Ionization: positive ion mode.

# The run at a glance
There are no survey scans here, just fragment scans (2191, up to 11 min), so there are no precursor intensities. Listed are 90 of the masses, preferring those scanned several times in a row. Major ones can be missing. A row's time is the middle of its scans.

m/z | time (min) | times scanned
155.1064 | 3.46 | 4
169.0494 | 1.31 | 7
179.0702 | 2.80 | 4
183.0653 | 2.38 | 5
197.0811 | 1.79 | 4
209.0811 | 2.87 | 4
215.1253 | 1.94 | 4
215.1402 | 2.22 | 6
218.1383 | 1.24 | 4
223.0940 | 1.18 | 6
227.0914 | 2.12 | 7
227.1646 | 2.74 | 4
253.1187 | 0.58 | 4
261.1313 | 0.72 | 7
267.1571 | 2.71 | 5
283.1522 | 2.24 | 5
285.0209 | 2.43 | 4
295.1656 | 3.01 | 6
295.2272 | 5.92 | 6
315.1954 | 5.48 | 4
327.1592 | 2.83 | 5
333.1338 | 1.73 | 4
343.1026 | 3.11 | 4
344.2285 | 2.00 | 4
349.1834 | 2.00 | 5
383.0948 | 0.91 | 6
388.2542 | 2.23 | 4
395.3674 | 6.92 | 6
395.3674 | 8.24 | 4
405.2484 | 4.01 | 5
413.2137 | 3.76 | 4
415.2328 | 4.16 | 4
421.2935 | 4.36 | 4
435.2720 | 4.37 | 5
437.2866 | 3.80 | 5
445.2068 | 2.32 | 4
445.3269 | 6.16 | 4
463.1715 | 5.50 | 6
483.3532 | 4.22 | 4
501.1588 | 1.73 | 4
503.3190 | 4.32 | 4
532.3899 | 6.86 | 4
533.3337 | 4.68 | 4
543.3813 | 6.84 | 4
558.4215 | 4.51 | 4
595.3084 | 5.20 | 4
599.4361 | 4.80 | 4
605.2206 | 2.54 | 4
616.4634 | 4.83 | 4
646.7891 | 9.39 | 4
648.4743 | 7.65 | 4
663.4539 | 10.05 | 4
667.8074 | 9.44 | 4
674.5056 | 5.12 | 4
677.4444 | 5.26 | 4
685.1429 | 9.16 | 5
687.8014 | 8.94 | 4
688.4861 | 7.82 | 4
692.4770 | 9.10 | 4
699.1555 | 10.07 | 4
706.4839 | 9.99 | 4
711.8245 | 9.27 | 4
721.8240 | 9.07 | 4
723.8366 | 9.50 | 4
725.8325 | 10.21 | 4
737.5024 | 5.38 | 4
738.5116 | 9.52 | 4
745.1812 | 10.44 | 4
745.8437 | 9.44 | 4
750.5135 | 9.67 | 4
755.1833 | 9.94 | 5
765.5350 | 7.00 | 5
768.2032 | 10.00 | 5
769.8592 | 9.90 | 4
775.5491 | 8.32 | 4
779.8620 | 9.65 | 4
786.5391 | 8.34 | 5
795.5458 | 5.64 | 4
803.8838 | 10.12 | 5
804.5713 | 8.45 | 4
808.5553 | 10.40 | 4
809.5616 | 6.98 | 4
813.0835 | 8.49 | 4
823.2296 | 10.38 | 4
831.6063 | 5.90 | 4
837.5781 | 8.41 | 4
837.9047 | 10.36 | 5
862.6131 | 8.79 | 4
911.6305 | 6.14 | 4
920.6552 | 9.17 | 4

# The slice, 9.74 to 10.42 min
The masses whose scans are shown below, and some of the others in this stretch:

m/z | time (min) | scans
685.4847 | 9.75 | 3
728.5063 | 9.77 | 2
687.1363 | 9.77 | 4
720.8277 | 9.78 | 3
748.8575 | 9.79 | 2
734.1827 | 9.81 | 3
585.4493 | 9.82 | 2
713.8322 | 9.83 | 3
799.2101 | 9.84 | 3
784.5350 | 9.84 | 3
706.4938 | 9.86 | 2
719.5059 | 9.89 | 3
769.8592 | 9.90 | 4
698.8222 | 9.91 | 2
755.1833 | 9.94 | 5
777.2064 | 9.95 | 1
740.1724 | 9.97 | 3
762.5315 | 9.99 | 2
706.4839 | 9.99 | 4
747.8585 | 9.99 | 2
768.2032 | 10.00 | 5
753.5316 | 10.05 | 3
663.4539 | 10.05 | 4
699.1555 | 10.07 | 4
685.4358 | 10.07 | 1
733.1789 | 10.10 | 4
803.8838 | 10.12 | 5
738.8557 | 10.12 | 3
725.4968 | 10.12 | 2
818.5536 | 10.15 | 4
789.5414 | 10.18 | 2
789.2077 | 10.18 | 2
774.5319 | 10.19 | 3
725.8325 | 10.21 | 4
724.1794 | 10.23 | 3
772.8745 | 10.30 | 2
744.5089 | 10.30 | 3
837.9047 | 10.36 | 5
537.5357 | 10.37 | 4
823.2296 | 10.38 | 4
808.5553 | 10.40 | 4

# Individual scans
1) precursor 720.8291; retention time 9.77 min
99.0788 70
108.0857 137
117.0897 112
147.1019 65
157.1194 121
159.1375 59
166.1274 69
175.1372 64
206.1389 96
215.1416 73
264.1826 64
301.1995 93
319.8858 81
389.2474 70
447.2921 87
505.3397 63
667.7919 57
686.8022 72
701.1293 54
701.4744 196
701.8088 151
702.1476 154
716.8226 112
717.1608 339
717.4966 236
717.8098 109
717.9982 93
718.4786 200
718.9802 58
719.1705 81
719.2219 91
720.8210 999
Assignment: Small ions: 159.1375 C9H19O2+, 147.1019 C7H15O3+.

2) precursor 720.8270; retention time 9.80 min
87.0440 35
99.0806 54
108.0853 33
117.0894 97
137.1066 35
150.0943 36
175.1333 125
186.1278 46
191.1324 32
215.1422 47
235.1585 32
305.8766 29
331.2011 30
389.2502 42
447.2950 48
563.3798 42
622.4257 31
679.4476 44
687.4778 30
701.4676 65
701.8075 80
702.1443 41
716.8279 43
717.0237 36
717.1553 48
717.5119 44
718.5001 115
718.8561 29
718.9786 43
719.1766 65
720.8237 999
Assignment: Small ions: 137.1066 C8H13N2+, 99.0806 C6H11O+, 87.0440 C4H7O2+.

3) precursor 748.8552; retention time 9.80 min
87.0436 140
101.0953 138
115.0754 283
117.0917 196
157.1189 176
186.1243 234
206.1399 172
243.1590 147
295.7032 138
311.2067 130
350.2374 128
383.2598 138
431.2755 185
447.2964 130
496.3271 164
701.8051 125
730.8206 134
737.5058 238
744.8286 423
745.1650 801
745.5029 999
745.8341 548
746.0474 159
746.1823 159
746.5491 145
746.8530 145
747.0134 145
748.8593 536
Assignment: Small ions: 115.0754 C6H11O2+, 87.0436 C4H7O2+.

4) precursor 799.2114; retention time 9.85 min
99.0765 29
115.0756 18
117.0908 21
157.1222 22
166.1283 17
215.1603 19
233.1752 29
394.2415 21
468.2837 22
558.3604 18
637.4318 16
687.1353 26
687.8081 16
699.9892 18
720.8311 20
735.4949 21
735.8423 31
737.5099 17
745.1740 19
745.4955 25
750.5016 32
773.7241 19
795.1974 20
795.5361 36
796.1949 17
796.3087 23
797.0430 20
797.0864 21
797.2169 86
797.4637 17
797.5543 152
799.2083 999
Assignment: Small ions: 157.1222 C9H17O2+, 117.0908 C6H13O2+, 115.0756 C6H11O2+.

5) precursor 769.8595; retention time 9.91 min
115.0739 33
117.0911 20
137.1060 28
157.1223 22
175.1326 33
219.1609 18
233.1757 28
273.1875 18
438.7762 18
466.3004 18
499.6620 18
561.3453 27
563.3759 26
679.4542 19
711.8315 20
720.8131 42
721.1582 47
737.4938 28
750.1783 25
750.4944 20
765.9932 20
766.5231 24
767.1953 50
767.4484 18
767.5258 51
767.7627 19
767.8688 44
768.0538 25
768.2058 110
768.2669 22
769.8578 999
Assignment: Small ions: 157.1223 C9H17O2+, 117.0911 C6H13O2+.

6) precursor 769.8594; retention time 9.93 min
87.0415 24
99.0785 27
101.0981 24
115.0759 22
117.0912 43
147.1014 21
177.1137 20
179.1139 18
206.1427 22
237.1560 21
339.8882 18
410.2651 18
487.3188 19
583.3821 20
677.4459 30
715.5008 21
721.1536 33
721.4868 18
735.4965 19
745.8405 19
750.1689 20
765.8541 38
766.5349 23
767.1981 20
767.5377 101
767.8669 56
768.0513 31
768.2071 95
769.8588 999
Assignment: Small ions: 147.1014 C7H15O3+, 117.0912 C6H13O2+, 115.0759 C6H11O2+.

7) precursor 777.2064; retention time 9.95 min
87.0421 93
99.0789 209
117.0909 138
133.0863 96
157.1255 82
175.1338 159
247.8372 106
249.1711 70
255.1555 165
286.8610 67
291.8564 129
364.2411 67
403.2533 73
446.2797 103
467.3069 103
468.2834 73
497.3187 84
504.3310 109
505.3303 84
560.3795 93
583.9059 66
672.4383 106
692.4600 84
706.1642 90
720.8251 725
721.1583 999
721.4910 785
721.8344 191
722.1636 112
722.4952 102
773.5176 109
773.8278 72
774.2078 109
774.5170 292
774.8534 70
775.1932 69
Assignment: Small ions: 133.0863 C6H13O3+, 117.0909 C6H13O2+.

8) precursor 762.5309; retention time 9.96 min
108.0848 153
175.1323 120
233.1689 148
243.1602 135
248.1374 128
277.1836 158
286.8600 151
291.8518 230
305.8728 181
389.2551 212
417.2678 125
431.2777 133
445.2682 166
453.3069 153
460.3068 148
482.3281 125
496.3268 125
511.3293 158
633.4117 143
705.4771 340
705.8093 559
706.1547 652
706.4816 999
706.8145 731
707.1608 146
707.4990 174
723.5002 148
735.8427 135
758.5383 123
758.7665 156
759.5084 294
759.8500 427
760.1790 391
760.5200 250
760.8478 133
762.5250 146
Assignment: Best ion formula, uncertain: C40H77NO10P+. This scan alone may not settle the call. Some main peaks are unassigned, so the spectrum may be mixed.

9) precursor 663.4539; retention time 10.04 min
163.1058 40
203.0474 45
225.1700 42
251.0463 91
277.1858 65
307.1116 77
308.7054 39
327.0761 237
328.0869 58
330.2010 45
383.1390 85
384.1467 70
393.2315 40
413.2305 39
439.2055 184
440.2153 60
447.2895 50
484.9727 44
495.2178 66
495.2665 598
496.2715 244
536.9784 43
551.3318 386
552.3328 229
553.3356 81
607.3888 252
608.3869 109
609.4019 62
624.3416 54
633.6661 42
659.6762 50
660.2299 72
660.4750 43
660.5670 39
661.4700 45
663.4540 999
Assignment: [M+H]+ of C42H63O4P, probably Tris(2,4-di-tert-butylphenyl)phosphate, CC(C)(C)c1ccc(OP(=O)(Oc2ccc(C(C)(C)C)cc2C(C)(C)C)Oc2ccc(C(C)(C)C)cc2C(C)(C)C)c(C(C)(C)C)c1. Confidence 0.79. Class: Organic phosphoric acids and derivatives.
Chance of each structure for C42H63O4P [M+H]+:
Tris(2,4-di-tert-butylphenyl)phosphate, CC(C)(C)c1ccc(OP(=O)(Oc2ccc(C(C)(C)C)cc2C(C)(C)C)Oc2ccc(C(C)(C)C)cc2C(C)(C)C)c(C(C)(C)C)c1 (0.79)
other (0.21)
Peaks:
663.4540 C42H64O4P+ (precursor)
607.3888 C38H56O4P+ loss of C4H8
552.3328 C34H49O4P+•
495.2665 C30H40O4P+
384.1467 C22H25O4P+•
383.1390 C22H24O4P+
327.0761 C18H16O4P+
307.1116 C23H15O+
251.0463 C12H12O4P+
203.0474 C8H12O4P+

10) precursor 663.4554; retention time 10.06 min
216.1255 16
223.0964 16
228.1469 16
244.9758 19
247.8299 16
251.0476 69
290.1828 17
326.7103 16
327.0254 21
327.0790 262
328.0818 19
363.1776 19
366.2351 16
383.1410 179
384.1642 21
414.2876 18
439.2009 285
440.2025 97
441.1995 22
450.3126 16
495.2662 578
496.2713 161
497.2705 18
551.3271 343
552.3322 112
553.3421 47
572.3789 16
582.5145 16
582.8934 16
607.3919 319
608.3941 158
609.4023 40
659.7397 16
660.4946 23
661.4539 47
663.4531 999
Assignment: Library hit: Tris(2,4-di-tert-butylphenyl)phosphate; C42H63O4P; [M+H]+; CC(C)(C)c1ccc(OP(=O)(Oc2ccc(C(C)(C)C)cc2C(C)(C)C)Oc2ccc(C(C)(C)C)cc2C(C)(C)C)c(C(C)(C)C)c1.
Peaks:
663.4531 C42H64O4P+ (precursor)
607.3919 C38H56O4P+ loss of C4H8
551.3271 C34H48O4P+
495.2662 C30H40O4P+
439.2009 C26H32O4P+
383.1410 C22H24O4P+

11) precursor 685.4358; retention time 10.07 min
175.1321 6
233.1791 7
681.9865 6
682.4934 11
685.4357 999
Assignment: Elutes with scan 9, and the two masses fit one molecule, C42H63O4P, as [M+H]+ there and [M+Na]+ here. The ion is then C42H63NaO4P+.

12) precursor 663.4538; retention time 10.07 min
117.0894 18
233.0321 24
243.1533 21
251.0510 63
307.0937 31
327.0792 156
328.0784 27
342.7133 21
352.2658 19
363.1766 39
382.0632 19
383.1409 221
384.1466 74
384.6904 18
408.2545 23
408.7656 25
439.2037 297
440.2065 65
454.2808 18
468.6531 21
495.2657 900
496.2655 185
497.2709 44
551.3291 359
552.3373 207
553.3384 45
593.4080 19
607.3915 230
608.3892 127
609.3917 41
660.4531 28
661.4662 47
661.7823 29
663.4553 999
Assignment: Tris(2,4-di-tert-butylphenyl)phosphate, C42H63O4P, [M+H]+, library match (level 2). SMILES CC(C)(C)c1cc(C(C)(C)C)ccc1OP(=O)(Oc1ccc(C(C)(C)C)cc1C(C)(C)C)Oc1ccc(C(C)(C)C)cc1C(C)(C)C.
Peaks:
663.4553 C42H64O4P+ (precursor)
607.3915 C38H56O4P+ loss of C4H8
552.3373 C34H49O4P+•
551.3291 C34H48O4P+
495.2657 C30H40O4P+
439.2037 C26H32O4P+
383.1409 C22H24O4P+

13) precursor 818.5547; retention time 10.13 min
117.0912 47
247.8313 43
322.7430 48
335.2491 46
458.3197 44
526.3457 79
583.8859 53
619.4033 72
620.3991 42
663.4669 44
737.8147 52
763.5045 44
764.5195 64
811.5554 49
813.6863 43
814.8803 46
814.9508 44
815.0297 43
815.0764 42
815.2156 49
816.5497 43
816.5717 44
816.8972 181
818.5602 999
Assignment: Losses from the precursor: 3 H2O to 764.5195. Small ions: 117.0912 C6H13O2+.

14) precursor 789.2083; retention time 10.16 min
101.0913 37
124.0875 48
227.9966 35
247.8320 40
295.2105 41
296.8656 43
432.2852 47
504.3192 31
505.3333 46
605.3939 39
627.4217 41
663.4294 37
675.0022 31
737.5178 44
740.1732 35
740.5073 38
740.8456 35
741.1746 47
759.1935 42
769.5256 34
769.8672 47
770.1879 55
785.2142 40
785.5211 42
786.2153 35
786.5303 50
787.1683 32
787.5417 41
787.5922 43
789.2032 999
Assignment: Best ion formula, uncertain: C33H41O22+.

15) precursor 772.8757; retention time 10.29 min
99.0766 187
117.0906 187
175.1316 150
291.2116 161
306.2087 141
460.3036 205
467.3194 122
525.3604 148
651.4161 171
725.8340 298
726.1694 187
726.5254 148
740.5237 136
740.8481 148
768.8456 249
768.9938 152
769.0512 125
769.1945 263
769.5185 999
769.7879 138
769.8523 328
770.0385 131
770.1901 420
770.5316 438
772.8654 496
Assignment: Losses from the precursor: CH4O to 740.8481. Small ions: 117.0906 C6H13O2+.

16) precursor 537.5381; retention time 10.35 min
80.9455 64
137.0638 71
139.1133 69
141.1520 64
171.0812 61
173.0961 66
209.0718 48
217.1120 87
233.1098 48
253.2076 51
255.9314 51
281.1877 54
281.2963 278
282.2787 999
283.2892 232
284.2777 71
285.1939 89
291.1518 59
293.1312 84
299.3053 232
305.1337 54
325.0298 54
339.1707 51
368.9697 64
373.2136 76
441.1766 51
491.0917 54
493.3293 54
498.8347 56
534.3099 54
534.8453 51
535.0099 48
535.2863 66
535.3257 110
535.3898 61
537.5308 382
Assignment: [M+H]+ of C34H68N2O2; a weak lead is N-[2-(hexadecanoylamino)ethyl]hexadecanamide, CCCCCCCCCCCCCCCC(=O)NCCNC(=O)CCCCCCCCCCCCCCC or something close to it. This scan alone may not settle the call. Confidence 0.55.
Peaks:
537.5308 C34H69N2O2+ (precursor)
299.3053 C18H39N2O+
282.2787 C18H36NO+

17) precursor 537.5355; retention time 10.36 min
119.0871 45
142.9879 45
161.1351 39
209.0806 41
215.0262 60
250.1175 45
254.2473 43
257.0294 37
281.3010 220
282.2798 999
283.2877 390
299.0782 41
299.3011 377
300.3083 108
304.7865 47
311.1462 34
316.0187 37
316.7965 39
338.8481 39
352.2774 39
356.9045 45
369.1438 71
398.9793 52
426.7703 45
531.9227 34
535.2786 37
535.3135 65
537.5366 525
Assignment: [M+H]+ of C34H68N2O2; a weak lead is N-[2-(hexadecanoylamino)ethyl]hexadecanamide, CCCCCCCCCCCCCCCC(=O)NCCNC(=O)CCCCCCCCCCCCCCC or something close to it. This scan alone may not settle the call. Confidence 0.59.
Peaks:
537.5366 C34H69N2O2+ (precursor)
282.2798 C18H36NO+
254.2473 C16H32NO+

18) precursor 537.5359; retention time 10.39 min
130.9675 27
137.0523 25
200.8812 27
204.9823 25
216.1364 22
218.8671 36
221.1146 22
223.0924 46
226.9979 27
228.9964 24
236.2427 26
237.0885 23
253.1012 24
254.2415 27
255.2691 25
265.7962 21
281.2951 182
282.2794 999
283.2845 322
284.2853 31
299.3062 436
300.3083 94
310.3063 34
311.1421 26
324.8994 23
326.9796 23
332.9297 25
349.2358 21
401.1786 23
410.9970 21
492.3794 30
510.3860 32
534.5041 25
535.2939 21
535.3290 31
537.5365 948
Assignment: [M+H]+ of C34H68N2O2; a weak lead is N-[2-(hexadecanoylamino)ethyl]hexadecanamide, CCCCCCCCCCCCCCCC(=O)NCCNC(=O)CCCCCCCCCCCCCCC or something close to it. This scan alone may not settle the call. Confidence 0.70.
Peaks:
537.5365 C34H69N2O2+ (precursor)
299.3062 C18H39N2O+
282.2794 C18H36NO+
281.2951 C18H37N2+

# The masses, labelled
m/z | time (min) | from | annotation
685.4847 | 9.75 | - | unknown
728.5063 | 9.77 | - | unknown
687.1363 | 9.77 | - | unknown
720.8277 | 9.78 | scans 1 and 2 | unknown
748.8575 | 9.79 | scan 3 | unknown
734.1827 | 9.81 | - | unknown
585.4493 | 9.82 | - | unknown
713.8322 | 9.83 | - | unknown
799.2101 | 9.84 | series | probably a PEG-type polymer or detergent, one of a series with steps of C2H4O
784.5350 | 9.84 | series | probably a PEG-type polymer or detergent, one of a series with steps of C2H4O
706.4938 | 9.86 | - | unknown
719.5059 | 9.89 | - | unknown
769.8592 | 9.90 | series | probably a PEG-type polymer or detergent, one of a series with steps of C2H4O
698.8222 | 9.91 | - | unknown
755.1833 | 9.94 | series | probably a PEG-type polymer or detergent, one of a series with steps of C2H4O
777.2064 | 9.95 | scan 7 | unknown
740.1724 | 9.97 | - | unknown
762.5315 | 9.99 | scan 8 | tentatively C40H77NO10P+ (the spectrum may be mixed)
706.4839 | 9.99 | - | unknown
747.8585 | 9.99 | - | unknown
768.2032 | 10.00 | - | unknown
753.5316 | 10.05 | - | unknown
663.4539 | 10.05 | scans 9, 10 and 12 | likely Tris(2,4-di-tert-butylphenyl)phosphate, C42H63O4P [M+H]+, usually a lab contaminant
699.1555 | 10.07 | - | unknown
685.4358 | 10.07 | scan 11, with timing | probably [M+Na]+ of the molecule that gives 663.4539 (likely Tris(2,4-di-tert-butylphenyl)phosphate), usually a lab contaminant
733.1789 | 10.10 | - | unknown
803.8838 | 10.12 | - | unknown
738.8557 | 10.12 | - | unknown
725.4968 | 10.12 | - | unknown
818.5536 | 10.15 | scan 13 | unknown
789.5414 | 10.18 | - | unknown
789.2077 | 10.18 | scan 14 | tentatively C33H41O22+
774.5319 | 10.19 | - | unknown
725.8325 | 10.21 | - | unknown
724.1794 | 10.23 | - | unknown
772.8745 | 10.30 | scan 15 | unknown
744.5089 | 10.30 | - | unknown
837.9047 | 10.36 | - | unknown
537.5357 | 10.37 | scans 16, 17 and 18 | tentatively N-[2-(hexadecanoylamino)ethyl]hexadecanamide or an isomer, C34H68N2O2 [M+H]+, usually a lab contaminant
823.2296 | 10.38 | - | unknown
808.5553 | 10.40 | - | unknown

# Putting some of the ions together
- At 10.05 min, 2 masses probably come from one molecule, likely Tris(2,4-di-tert-butylphenyl)phosphate (C42H63O4P), usually a lab contaminant: 663.4539 [M+H]+ and 685.4358 [M+Na]+.